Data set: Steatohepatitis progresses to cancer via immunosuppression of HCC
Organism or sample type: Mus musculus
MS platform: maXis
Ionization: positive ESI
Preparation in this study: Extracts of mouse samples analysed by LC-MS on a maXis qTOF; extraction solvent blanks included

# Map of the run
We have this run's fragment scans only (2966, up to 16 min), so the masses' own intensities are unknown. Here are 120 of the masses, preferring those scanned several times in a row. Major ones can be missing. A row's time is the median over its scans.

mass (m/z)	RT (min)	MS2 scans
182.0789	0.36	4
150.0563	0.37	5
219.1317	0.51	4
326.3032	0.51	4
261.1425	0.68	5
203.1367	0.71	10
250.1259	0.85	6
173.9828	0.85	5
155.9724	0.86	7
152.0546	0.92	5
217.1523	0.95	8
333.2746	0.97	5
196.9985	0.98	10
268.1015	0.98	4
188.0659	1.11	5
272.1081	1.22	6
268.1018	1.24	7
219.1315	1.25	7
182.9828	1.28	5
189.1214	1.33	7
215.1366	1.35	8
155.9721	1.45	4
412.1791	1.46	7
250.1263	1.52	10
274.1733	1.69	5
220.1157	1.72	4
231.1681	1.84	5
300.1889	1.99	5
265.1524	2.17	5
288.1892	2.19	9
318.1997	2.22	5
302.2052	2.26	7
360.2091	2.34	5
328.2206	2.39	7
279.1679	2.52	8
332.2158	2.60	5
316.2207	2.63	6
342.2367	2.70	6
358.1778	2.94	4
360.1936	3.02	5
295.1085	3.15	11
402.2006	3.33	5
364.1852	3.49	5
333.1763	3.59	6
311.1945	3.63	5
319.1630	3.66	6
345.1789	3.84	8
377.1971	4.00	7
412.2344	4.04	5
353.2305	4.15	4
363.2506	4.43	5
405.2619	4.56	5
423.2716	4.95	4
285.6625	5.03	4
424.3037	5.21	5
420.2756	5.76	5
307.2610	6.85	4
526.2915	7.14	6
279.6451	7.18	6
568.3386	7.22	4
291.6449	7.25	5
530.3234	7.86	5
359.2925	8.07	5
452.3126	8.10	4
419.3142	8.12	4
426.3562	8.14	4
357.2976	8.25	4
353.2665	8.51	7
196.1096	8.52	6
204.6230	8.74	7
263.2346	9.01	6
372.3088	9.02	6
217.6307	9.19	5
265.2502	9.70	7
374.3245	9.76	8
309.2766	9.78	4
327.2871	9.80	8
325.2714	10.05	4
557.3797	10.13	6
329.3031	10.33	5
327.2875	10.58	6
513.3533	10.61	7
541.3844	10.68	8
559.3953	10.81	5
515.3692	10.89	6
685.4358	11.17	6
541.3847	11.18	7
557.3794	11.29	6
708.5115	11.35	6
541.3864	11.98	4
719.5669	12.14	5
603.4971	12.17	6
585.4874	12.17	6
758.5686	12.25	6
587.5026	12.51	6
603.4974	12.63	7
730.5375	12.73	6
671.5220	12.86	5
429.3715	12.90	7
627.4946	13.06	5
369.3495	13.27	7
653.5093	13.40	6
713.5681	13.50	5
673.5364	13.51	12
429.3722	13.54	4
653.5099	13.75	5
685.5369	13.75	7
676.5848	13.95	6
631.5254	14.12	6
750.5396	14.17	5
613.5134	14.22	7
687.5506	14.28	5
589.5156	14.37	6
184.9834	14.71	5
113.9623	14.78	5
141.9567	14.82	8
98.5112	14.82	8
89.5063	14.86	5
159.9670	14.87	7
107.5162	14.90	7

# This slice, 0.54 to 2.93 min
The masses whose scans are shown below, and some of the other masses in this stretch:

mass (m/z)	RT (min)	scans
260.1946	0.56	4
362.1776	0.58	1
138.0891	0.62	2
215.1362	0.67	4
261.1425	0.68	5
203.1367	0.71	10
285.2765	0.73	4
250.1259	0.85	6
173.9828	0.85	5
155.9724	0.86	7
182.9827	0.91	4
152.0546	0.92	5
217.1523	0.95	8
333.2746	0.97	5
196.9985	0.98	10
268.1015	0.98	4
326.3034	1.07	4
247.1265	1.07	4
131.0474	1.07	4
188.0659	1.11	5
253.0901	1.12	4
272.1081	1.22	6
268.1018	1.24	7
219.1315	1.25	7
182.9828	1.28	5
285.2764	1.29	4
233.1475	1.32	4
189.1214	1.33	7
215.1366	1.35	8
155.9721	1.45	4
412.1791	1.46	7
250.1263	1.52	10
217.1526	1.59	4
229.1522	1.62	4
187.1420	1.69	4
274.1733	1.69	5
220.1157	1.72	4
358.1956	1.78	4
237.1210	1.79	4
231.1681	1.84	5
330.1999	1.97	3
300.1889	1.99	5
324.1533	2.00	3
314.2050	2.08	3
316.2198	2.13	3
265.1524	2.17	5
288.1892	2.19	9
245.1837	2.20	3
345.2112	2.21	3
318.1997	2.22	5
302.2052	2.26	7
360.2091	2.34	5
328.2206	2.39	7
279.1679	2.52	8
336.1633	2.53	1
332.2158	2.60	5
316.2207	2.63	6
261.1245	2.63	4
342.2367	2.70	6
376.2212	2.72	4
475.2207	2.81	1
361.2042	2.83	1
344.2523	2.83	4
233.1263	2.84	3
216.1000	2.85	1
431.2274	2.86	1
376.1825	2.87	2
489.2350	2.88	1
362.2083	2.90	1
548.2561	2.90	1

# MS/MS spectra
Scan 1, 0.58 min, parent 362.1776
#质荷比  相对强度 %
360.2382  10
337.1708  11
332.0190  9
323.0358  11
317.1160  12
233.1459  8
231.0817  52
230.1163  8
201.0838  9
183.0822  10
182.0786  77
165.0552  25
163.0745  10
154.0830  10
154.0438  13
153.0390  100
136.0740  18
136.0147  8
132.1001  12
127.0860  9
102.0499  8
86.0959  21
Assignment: Precursor loses C2H7N to 317.1160. Small ions: 86.0959 C5H12N+. Commonly read as 86.0959 (leucine or isoleucine immonium), though other structures fit.

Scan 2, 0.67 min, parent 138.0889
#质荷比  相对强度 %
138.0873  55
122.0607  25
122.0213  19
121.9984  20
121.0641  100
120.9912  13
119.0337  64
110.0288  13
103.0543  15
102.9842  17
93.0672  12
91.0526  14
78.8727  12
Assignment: Precursor loses CH3NO to 93.0672.

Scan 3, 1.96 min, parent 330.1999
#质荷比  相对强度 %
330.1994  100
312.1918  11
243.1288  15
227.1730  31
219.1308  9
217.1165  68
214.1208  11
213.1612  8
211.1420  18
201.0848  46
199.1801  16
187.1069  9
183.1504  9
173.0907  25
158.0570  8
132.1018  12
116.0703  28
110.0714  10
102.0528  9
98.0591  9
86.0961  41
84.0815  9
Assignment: Ion C15H28N3O5+, likely [M+H]+ of C15H27N3O5; structure open.
Possible structures for C15H27N3O5 [M+H]+ (probability): Ile-Pro-Thr, CCC(C)C(N)C(=O)N1CCCC1C(=O)NC(C(=O)O)C(C)O (19%) | Leu-Pro-Thr, CC(C)CC(N)C(=O)N1CCCC1C(=O)NC(C(=O)O)C(C)O (6%) | Ile-Thr-Pro, CCC(C)C(N)C(=O)NC(C(=O)N1CCCC1C(=O)O)C(C)O (3%) | other (72%)
Annotated peaks: 330.1994 = precursor | 227.1730 = C12H23N2O2+ | 219.1308 = C9H19N2O4+ | 217.1165 = C9H17N2O4+ | 214.1208 = C14H16NO+ | 211.1420 = C11H19N2O2+ | 201.0848 = C8H13N2O4+ | 199.1801 = C11H23N2O+ | 187.1069 = C8H15N2O3+ | 173.0907 = C7H13N2O3+ | 132.1018 = C6H14NO2+ | 116.0703 = C5H10NO2+ | 102.0528 = C4H8NO2+ | 98.0591 = C5H8NO+ | 86.0961 = C5H12N+

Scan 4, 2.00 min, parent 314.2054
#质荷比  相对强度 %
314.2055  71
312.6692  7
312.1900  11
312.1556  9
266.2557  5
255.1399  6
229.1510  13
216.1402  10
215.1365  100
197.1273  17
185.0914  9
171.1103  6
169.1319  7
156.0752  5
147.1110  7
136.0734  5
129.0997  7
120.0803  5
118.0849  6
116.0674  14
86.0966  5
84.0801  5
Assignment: Ion C15H28N3O4+, likely [M+H]+ of C15H27N3O4; structure open.
Annotated peaks: 314.2055 = precursor | 229.1510 = C11H21N2O3+ | 215.1365 = C10H19N2O3+ | 197.1273 = C10H17N2O2+ | 185.0914 = C8H13N2O3+ | 171.1103 = C8H15N2O2+ | 169.1319 = C9H17N2O+ | 156.0752 = C6H10N3O2+ | 147.1110 = C6H15N2O2+ | 136.0734 = C8H10NO+ | 129.0997 = C6H13N2O+ | 120.0803 = C8H10N+ | 118.0849 = C5H12NO2+ | 86.0966 = C5H12N+ | 84.0801 = C5H10N+

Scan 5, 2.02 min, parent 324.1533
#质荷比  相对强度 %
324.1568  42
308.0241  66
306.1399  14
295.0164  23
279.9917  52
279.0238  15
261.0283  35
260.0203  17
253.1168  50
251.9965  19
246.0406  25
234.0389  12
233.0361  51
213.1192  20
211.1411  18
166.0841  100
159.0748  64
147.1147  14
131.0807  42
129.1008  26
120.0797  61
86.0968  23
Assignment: Ion C15H22N3O5+, likely [M+H]+ of C15H21N3O5; structure open. Likely class: Polypeptides.
Possible structures for C15H21N3O5 [M+H]+ (probability): Ala-Ser-Phe, CC(N)C(=O)NC(CO)C(=O)NC(Cc1ccccc1)C(=O)O (49%) | other (51%)
Annotated peaks: 306.1399 = C15H20N3O4+ | 253.1168 = C12H17N2O4+ | 211.1411 = C11H19N2O2+ | 166.0841 = C9H12NO2+ | 159.0748 = C6H11N2O3+ | 147.1147 = C11H15+ | 131.0807 = C5H11N2O2+ | 129.1008 = C6H13N2O+ | 120.0797 = C8H10N+ | 86.0968 = C5H12N+

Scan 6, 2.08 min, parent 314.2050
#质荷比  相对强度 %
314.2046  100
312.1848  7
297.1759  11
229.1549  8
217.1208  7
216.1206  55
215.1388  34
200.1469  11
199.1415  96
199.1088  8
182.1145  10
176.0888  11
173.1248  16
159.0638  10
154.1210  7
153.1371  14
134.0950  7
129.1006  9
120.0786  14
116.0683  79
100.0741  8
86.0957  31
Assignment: Ion C15H28N3O4+, likely [M+H]+ of C15H27N3O4; structure open.
Annotated peaks: 314.2046 = precursor | 297.1759 = C15H25N2O4+ | 217.1208 = C14H17O2+ | 216.1206 = C10H18NO4+ | 199.1415 = C10H19N2O2+ | 199.1088 = C14H15O+ | 182.1145 = C10H16NO2+ | 176.0888 = C7H14NO4+ | 159.0638 = C7H11O4+ | 154.1210 = C9H16NO+ | 153.1371 = C9H17N2+ | 134.0950 = C9H12N+ | 129.1006 = C6H13N2O+ | 120.0786 = C8H10N+ | 116.0683 = C5H10NO2+ | 100.0741 = C5H10NO+ | 86.0957 = C5H12N+

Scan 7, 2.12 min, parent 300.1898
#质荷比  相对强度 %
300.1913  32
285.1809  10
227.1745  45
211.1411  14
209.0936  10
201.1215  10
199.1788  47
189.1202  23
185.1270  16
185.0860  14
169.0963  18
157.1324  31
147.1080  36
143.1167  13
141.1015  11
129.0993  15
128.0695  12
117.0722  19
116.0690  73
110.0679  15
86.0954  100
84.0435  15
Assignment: Ion C14H26N3O4+, likely [M+H]+ of C14H25N3O4; structure open.
Annotated peaks: 300.1913 = precursor | 227.1745 = C12H23N2O2+ | 211.1411 = C11H19N2O2+ | 201.1215 = C9H17N2O3+ | 199.1788 = C11H23N2O+ | 189.1202 = C8H17N2O3+ | 185.1270 = C9H17N2O2+ | 169.0963 = C8H13N2O2+ | 157.1324 = C8H17N2O+ | 143.1167 = C7H15N2O+ | 141.1015 = C7H13N2O+ | 128.0695 = C6H10NO2+ | 116.0690 = C5H10NO2+ | 86.0954 = C5H12N+ | 84.0435 = C4H6NO+

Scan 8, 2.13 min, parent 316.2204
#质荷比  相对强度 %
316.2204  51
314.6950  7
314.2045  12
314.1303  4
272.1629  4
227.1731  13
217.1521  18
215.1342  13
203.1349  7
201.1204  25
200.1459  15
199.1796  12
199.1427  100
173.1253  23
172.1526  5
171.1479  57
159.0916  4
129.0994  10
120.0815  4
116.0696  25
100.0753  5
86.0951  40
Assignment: Ion C15H30N3O4+, likely [M+H]+ of C15H29N3O4; structure open.
Annotated peaks: 316.2204 = precursor | 227.1731 = C12H23N2O2+ | 217.1521 = C10H21N2O3+ | 201.1204 = C9H17N2O3+ | 199.1796 = C11H23N2O+ | 199.1427 = C10H19N2O2+ | 173.1253 = C8H17N2O2+ | 171.1479 = C9H19N2O+ | 116.0696 = C5H10NO2+ | 100.0753 = C5H10NO+ | 86.0951 = C5H12N+

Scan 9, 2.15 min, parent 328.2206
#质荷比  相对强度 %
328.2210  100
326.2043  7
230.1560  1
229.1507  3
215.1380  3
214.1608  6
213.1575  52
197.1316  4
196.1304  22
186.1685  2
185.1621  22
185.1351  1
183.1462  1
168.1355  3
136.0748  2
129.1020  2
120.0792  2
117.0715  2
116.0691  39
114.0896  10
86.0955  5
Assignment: Ion C16H30N3O4+, likely [M+H]+ of C16H29N3O4; structure open. Likely class: Carboxylic acids and derivatives.
Possible structures for C16H29N3O4 [M+H]+ (probability): CC(C)C(NC(=O)CCCCCN)C(=O)N1CCCC1C(=O)O (in silico) (7%) | Leu-Val-Pro, CC(C)CC(N)C(=O)NC(C(=O)N1CCCC1C(=O)O)C(C)C (4%) | other (89%)
Annotated peaks: 328.2210 = precursor | 229.1507 = C11H21N2O3+ | 215.1380 = C10H19N2O3+ | 213.1575 = C11H21N2O2+ | 196.1304 = C11H18NO2+ | 185.1621 = C10H21N2O+ | 168.1355 = C10H18NO+ | 129.1020 = C6H13N2O+ | 120.0792 = C8H10N+ | 116.0691 = C5H10NO2+ | 114.0896 = C6H12NO+ | 86.0955 = C5H12N+

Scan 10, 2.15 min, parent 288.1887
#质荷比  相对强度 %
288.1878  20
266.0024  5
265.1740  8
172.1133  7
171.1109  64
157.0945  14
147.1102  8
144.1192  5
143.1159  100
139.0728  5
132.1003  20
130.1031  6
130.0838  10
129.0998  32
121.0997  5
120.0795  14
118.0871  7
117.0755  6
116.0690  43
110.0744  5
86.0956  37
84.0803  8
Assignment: Ion C13H26N3O4+, likely [M+H]+ of C13H25N3O4; structure open.
Possible structures for C13H25N3O4 [M+H]+ (probability): Gly-Ile-Val, CCC(C)C(NC(=O)CN)C(=O)NC(C(=O)O)C(C)C (17%) | Gly-Leu-Val, CC(C)CC(NC(=O)CN)C(=O)NC(C(=O)O)C(C)C (9%) | Gly-Val-Ile, CCC(C)C(NC(=O)C(NC(=O)CN)C(C)C)C(=O)O (3%) | other (71%)
Annotated peaks: 288.1878 = precursor | 171.1109 = C8H15N2O2+ | 157.0945 = C7H13N2O2+ | 147.1102 = C6H15N2O2+ | 143.1159 = C7H15N2O+ | 132.1003 = C6H14NO2+ | 130.0838 = C6H12NO2+ | 129.0998 = C6H13N2O+ | 121.0997 = C9H13+ | 120.0795 = C8H10N+ | 116.0690 = C5H10NO2+ | 86.0956 = C5H12N+ | 84.0803 = C5H10N+

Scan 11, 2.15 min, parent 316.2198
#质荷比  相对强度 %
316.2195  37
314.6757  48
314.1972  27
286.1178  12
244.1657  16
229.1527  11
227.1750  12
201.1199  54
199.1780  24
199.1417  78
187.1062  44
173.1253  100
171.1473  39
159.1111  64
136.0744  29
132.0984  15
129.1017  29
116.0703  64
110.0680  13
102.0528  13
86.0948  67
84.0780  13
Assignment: Ion C15H30N3O4+, likely [M+H]+ of C15H29N3O4; structure open.
Annotated peaks: 316.2195 = precursor | 229.1527 = C11H21N2O3+ | 227.1750 = C12H23N2O2+ | 201.1199 = C9H17N2O3+ | 199.1780 = C11H23N2O+ | 199.1417 = C10H19N2O2+ | 187.1062 = C8H15N2O3+ | 173.1253 = C8H17N2O2+ | 171.1473 = C9H19N2O+ | 159.1111 = C7H15N2O2+ | 136.0744 = C8H10NO+ | 129.1017 = C6H13N2O+ | 116.0703 = C5H10NO2+ | 102.0528 = C4H8NO2+ | 86.0948 = C5H12N+

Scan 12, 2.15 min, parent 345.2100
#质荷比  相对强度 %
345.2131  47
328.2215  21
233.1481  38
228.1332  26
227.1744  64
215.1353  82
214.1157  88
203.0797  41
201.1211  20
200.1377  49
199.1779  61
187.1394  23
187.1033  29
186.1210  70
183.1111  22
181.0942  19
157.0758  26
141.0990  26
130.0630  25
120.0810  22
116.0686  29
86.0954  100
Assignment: Ion C15H29N4O5+, likely [M+H]+ of C15H28N4O5; structure open.
Possible structures for C15H28N4O5 [M+H]+ (probability): Asn-Val-Ile, CCC(C)C(NC(=O)C(NC(=O)C(N)CC(N)=O)C(C)C)C(=O)O (7%) | Asn-Val-Leu, CC(C)CC(NC(=O)C(NC(=O)C(N)CC(N)=O)C(C)C)C(=O)O (5%) | Asn-Ile-Val, CCC(C)C(NC(=O)C(N)CC(N)=O)C(=O)NC(C(=O)O)C(C)C (3%) | other (85%)
Annotated peaks: 345.2131 = precursor | 233.1481 = C10H21N2O4+ | 227.1744 = C12H23N2O2+ | 215.1353 = C10H19N2O3+ | 214.1157 = C9H16N3O3+ | 201.1211 = C9H17N2O3+ | 200.1377 = C9H18N3O2+ | 199.1779 = C11H23N2O+ | 186.1210 = C8H16N3O2+ | 183.1111 = C9H15N2O2+ | 181.0942 = C9H13N2O2+ | 157.0758 = C10H9N2+ | 130.0630 = C9H8N+ | 116.0686 = C5H10NO2+ | 86.0954 = C5H12N+

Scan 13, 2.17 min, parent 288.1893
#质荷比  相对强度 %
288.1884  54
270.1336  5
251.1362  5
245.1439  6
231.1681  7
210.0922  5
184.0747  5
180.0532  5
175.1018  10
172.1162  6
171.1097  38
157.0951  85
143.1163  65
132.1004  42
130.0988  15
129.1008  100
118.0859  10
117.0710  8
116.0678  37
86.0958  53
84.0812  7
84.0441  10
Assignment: Ion C13H26N3O4+, likely [M+H]+ of C13H25N3O4; structure open.
Possible structures for C13H25N3O4 [M+H]+ (probability): Gly-Val-Leu, CC(C)CC(NC(=O)C(NC(=O)CN)C(C)C)C(=O)O (16%) | Gly-Leu-Val, CC(C)CC(NC(=O)CN)C(=O)NC(C(=O)O)C(C)C (11%) | Gly-Val-Ile, CCC(C)C(NC(=O)C(NC(=O)CN)C(C)C)C(=O)O (9%) | Gly-Ile-Val, CCC(C)C(NC(=O)CN)C(=O)NC(C(=O)O)C(C)C (7%) | other (57%)
Annotated peaks: 288.1884 = precursor | 231.1681 = C11H23N2O3+ | 171.1097 = C8H15N2O2+ | 157.0951 = C7H13N2O2+ | 143.1163 = C7H15N2O+ | 132.1004 = C6H14NO2+ | 129.1008 = C6H13N2O+ | 118.0859 = C5H12NO2+ | 86.0958 = C5H12N+ | 84.0812 = C5H10N+ | 84.0441 = C4H6NO+

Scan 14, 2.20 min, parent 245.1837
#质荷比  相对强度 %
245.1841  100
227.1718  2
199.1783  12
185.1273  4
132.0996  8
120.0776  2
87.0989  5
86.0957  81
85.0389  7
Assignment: Neutral formula C12H24N2O3 ([M+H]+); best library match Leucylleucine, SMILES CC(C)CC(N)C(=O)NC(CC(C)C)C(=O)O. Ambiguous: H-Leu-Ile-OH (CCC(C)C(NC(=O)C(N)CC(C)C)C(=O)O) fits too. Belongs to Organic acids and derivatives / Carboxylic acids and derivatives.
Annotated peaks: 245.1841 = precursor | 227.1718 = C12H23N2O2+ | 199.1783 = C11H23N2O+ | 132.0996 = C6H14NO2+ | 86.0957 = C5H12N+

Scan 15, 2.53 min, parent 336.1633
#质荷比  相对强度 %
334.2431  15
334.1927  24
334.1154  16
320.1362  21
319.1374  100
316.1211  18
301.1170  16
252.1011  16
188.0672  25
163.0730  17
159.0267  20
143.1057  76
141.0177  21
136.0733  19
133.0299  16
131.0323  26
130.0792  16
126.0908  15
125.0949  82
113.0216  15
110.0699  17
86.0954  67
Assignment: Tentative composition C14H26NO8+. Another ion of the same compound would help confirm this.
Annotated peaks: 319.1374 = C14H23O8+ | 188.0672 = C11H10NO2+ | 163.0730 = C10H11O2+ | 159.0267 = C6H7O5+ | 143.1057 = C8H15O2+ | 141.0177 = C6H5O4+ | 131.0323 = C5H7O4+ | 125.0949 = C8H13O+ | 113.0216 = C5H5O3+

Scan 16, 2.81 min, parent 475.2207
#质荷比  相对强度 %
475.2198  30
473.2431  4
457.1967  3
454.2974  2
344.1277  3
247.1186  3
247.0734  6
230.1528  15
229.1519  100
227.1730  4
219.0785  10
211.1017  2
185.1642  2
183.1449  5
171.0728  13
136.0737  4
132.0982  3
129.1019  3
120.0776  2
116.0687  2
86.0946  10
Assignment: Ion C20H35N4O7S+, likely [M+H]+ of C20H34N4O7S; structure open.
Possible structures for C20H34N4O7S [M+H]+ (probability): CCC(C)C(NC(=O)C1CCCN1C(=O)C(CCSC)NC(=O)C(N)CC(=O)O)C(=O)O (in silico) (9%) | CSCCC(NC(=O)C(N)CC(=O)O)C(=O)N1CCCC1C(=O)NC(CC(C)C)C(=O)O (in silico) (4%) | other (87%)
Annotated peaks: 475.2198 = precursor | 229.1519 = C11H21N2O3+ | 227.1730 = C12H23N2O2+ | 86.0946 = C5H12N+

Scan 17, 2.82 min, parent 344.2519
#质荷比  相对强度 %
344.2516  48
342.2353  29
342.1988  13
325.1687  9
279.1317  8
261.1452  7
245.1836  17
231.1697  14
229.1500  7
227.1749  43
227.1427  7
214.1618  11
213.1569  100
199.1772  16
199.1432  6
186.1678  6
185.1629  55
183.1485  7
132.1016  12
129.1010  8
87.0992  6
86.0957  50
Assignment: Tentatively Ile-Val-Leu, CCC(C)C(N)C(=O)NC(C(=O)NC(CC(C)C)C(=O)O)C(C)C or a related isomer (C17H33N3O4, [M+H]+). Likely class: Polypeptides.
Annotated peaks: 344.2516 = precursor | 245.1836 = C12H25N2O3+ | 231.1697 = C11H23N2O3+ | 227.1749 = C12H23N2O2+ | 213.1569 = C11H21N2O2+ | 199.1772 = C11H23N2O+ | 199.1432 = C10H19N2O2+ | 185.1629 = C10H21N2O+ | 183.1485 = C10H19N2O+ | 132.1016 = C6H14NO2+ | 129.1010 = C6H13N2O+ | 86.0957 = C5H12N+

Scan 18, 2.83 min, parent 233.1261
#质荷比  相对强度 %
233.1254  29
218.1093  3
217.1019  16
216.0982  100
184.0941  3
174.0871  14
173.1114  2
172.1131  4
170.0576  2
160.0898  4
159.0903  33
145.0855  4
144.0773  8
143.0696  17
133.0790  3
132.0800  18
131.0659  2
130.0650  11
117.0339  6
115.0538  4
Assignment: Tentatively Tryptophan ethyl ester, CCOC(=O)C(N)Cc1c[nH]c2ccccc12 (C13H16N2O2, [M+H]+). Likely class: Carboxylic acids and derivatives. A better scan would help confirm this.
Possible structures for C13H16N2O2 [M+H]+ (probability): Tryptophan ethyl ester, CCOC(=O)C(N)Cc1c[nH]c2ccccc12 (60%) | other (40%)
Annotated peaks: 233.1254 = precursor | 216.0982 = C13H14NO2+ | 159.0903 = C10H11N2+ | 132.0800 = C9H10N+ | 130.0650 = C9H8N+

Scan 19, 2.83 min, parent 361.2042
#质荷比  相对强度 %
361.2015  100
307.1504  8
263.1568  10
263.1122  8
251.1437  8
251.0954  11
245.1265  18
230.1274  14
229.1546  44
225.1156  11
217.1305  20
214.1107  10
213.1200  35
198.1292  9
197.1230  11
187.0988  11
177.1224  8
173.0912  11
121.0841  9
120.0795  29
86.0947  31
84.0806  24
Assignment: Small ions: 120.0795 C8H10N+, 86.0947 C5H12N+, 84.0806 C5H10N+. Commonly read as 120.0795 (phenylalanine immonium), 86.0947 (leucine or isoleucine immonium), 84.0806 (lysine or pipecolate immonium), though other structures fit.

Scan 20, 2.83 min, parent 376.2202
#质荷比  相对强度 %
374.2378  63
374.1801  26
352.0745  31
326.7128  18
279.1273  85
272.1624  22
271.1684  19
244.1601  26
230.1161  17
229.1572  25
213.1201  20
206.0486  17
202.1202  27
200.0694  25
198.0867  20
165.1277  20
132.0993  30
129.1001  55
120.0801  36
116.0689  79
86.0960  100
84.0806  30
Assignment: Ion C20H30N3O4+, likely [M+H]+ of C20H29N3O4; structure open. A better scan would help confirm this.
Possible structures for C20H29N3O4 [M+H]+ (probability): Leu-Phe-Pro, CC(C)CC(N)C(=O)NC(Cc1ccccc1)C(=O)N1CCCC1C(=O)O (15%) | Ile-Phe-Pro, CCC(C)C(N)C(=O)NC(Cc1ccccc1)C(=O)N1CCCC1C(=O)O (9%) | Phe-Ile-Pro, CCC(C)C(NC(=O)C(N)Cc1ccccc1)C(=O)N1CCCC1C(=O)O (7%) | Phe-Leu-Pro, CC(C)CC(NC(=O)C(N)Cc1ccccc1)C(=O)N1CCCC1C(=O)O (5%) | other (64%)
Annotated peaks: 272.1624 = C17H22NO2+ | 271.1684 = C18H23O2+ | 230.1161 = C14H16NO2+ | 229.1572 = C16H21O+ | 213.1201 = C10H17N2O3+ | 202.1202 = C13H16NO+ | 200.0694 = C12H10NO2+ | 132.0993 = C6H14NO2+ | 129.1001 = C6H13N2O+ | 120.0801 = C8H10N+ | 116.0689 = C5H10NO2+ | 86.0960 = C5H12N+ | 84.0806 = C5H10N+

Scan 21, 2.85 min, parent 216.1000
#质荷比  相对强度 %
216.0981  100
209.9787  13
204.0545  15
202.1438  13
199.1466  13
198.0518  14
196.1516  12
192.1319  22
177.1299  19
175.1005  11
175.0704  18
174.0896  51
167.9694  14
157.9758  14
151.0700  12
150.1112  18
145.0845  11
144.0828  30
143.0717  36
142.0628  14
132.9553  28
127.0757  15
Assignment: Appears at about the same time as scan 18, and together they fit one molecule, C13H16N2O2, as [M+H]+ there and [M+H-NH3]+ here. The ion is then C13H14NO2+.

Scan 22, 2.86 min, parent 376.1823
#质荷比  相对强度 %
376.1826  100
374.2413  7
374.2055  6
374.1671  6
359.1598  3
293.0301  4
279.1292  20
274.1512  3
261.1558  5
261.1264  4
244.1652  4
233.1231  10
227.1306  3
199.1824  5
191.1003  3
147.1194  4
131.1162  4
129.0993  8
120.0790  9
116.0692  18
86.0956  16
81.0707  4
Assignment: Small ions: 116.0692 C5H10NO2+, 86.0956 C5H12N+. Commonly read as 86.0956 (leucine or isoleucine immonium), though other structures fit.

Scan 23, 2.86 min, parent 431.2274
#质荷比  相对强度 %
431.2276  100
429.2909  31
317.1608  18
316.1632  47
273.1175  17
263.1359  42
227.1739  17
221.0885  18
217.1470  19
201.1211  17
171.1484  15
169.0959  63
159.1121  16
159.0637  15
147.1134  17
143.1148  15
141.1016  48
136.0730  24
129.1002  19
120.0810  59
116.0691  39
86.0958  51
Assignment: Ion C22H31N4O5+, likely [M+H]+ of C22H30N4O5; structure open. Likely class: Polypeptides. A better scan would help confirm this.
Possible structures for C22H30N4O5 [M+H]+ (probability): CC(N)C(=O)N1CCCC1C(=O)NC(Cc1ccccc1)C(=O)N1CCCC1C(=O)O (in silico) (19%) | other (81%)
Annotated peaks: 431.2276 = precursor | 317.1608 = C21H21N2O+ | 316.1632 = C17H22N3O3+ | 273.1175 = C10H17N4O5+ | 263.1359 = C14H19N2O3+ | 227.1739 = C12H23N2O2+ | 221.0885 = C11H13N2O3+ | 201.1211 = C9H17N2O3+ | 171.1484 = C9H19N2O+ | 169.0959 = C8H13N2O2+ | 159.1121 = C7H15N2O2+ | 141.1016 = C7H13N2O+ | 129.1002 = C6H13N2O+ | 116.0691 = C5H10NO2+ | 86.0958 = C5H12N+

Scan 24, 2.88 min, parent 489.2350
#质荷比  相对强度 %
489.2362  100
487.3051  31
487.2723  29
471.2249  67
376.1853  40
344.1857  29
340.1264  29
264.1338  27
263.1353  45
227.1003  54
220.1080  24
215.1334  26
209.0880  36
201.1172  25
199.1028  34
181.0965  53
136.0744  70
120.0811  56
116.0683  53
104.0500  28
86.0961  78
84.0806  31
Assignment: Small ions: 116.0683 C5H10NO2+, 86.0961 C5H12N+, 84.0806 C5H10N+. Commonly read as 86.0961 (leucine or isoleucine immonium), 84.0806 (lysine or pipecolate immonium), though other structures fit.

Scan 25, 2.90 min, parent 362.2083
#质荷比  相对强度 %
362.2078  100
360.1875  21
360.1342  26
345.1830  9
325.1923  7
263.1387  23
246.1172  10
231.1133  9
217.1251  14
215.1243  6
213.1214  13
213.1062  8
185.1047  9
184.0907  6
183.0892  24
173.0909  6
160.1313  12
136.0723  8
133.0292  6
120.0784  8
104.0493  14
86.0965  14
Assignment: Small ions: 104.0493 C7H6N+, 86.0965 C5H12N+. Commonly read as 86.0965 (leucine or isoleucine immonium), though other structures fit.

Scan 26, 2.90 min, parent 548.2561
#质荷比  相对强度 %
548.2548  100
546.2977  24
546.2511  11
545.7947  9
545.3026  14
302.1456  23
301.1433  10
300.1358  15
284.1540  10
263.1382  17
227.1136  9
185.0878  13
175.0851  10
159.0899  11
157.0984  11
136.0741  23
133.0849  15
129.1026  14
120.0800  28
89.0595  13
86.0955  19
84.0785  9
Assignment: Small ions: 120.0800 C8H10N+, 89.0595 C4H9O2+, 86.0955 C5H12N+, 84.0785 C5H10N+. Commonly read as 120.0800 (phenylalanine immonium), 89.0595 (polyethylene glycol unit), 86.0955 (leucine or isoleucine immonium), though other structures fit.

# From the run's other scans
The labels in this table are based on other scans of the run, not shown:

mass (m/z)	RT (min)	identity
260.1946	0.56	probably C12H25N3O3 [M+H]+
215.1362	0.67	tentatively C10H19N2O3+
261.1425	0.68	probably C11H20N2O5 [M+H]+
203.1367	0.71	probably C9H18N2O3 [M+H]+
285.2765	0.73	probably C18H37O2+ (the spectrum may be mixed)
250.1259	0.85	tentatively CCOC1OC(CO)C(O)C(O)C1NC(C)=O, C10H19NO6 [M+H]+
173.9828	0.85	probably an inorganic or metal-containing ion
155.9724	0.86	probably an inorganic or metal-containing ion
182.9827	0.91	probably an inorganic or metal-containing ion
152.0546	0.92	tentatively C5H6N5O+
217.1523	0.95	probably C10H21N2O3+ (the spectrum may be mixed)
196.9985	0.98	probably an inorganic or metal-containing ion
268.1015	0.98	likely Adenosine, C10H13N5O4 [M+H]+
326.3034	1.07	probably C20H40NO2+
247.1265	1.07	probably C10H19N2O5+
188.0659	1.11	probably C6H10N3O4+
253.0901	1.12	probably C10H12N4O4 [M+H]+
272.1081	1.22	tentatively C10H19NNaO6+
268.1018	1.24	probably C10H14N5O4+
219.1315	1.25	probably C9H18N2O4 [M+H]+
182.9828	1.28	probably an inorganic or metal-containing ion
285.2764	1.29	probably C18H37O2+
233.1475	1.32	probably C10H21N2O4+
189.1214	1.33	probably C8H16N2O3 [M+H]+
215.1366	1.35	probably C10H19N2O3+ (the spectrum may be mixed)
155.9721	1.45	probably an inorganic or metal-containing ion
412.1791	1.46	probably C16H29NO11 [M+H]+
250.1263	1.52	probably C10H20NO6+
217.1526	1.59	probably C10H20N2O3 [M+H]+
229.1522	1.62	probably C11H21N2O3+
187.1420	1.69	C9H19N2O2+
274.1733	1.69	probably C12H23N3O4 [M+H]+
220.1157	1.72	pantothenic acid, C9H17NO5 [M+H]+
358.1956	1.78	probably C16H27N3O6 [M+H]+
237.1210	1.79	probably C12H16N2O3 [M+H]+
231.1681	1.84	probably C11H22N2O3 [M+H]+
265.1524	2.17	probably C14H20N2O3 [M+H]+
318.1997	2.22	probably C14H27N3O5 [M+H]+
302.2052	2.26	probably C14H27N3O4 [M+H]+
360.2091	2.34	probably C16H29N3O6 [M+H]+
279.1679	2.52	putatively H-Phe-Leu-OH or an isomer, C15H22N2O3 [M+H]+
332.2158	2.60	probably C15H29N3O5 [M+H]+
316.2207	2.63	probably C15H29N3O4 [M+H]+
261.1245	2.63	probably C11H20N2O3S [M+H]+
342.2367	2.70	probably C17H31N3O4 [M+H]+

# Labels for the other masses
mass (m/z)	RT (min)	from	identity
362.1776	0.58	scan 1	unknown
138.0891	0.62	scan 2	unknown
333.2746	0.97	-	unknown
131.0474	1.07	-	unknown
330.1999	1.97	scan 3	probably C15H27N3O5 [M+H]+
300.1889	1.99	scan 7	probably C14H25N3O4 [M+H]+
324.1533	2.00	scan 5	probably C15H21N3O5 [M+H]+
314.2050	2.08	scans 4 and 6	probably C15H27N3O4 [M+H]+
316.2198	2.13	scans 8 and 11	probably C15H29N3O4 [M+H]+
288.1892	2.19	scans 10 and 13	probably C13H25N3O4 [M+H]+
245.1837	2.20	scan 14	putatively Leucylleucine or an isomer, C12H24N2O3 [M+H]+
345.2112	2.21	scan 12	probably C15H28N4O5 [M+H]+
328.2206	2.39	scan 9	probably C16H29N3O4 [M+H]+
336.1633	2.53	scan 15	tentatively C14H26NO8+
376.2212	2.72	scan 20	probably C20H29N3O4 [M+H]+
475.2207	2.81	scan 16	probably C20H34N4O7S [M+H]+
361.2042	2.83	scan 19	unknown
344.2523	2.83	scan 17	tentatively Ile-Val-Leu or an isomer, C17H33N3O4 [M+H]+
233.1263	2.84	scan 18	tentatively Tryptophan ethyl ester, C13H16N2O2 [M+H]+
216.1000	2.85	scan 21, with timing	probably [M+H-NH3]+ of the molecule that gives 233.1263 (tentatively Tryptophan ethyl ester)
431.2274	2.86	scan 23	probably C22H30N4O5 [M+H]+
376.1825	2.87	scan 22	unknown
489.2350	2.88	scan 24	unknown
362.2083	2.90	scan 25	unknown
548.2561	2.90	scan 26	unknown

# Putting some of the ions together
- At 2.84 min, 2 masses probably come from one molecule, tentatively Tryptophan ethyl ester (C13H16N2O2): 233.1263 [M+H]+ and 216.1000 [M+H-NH3]+.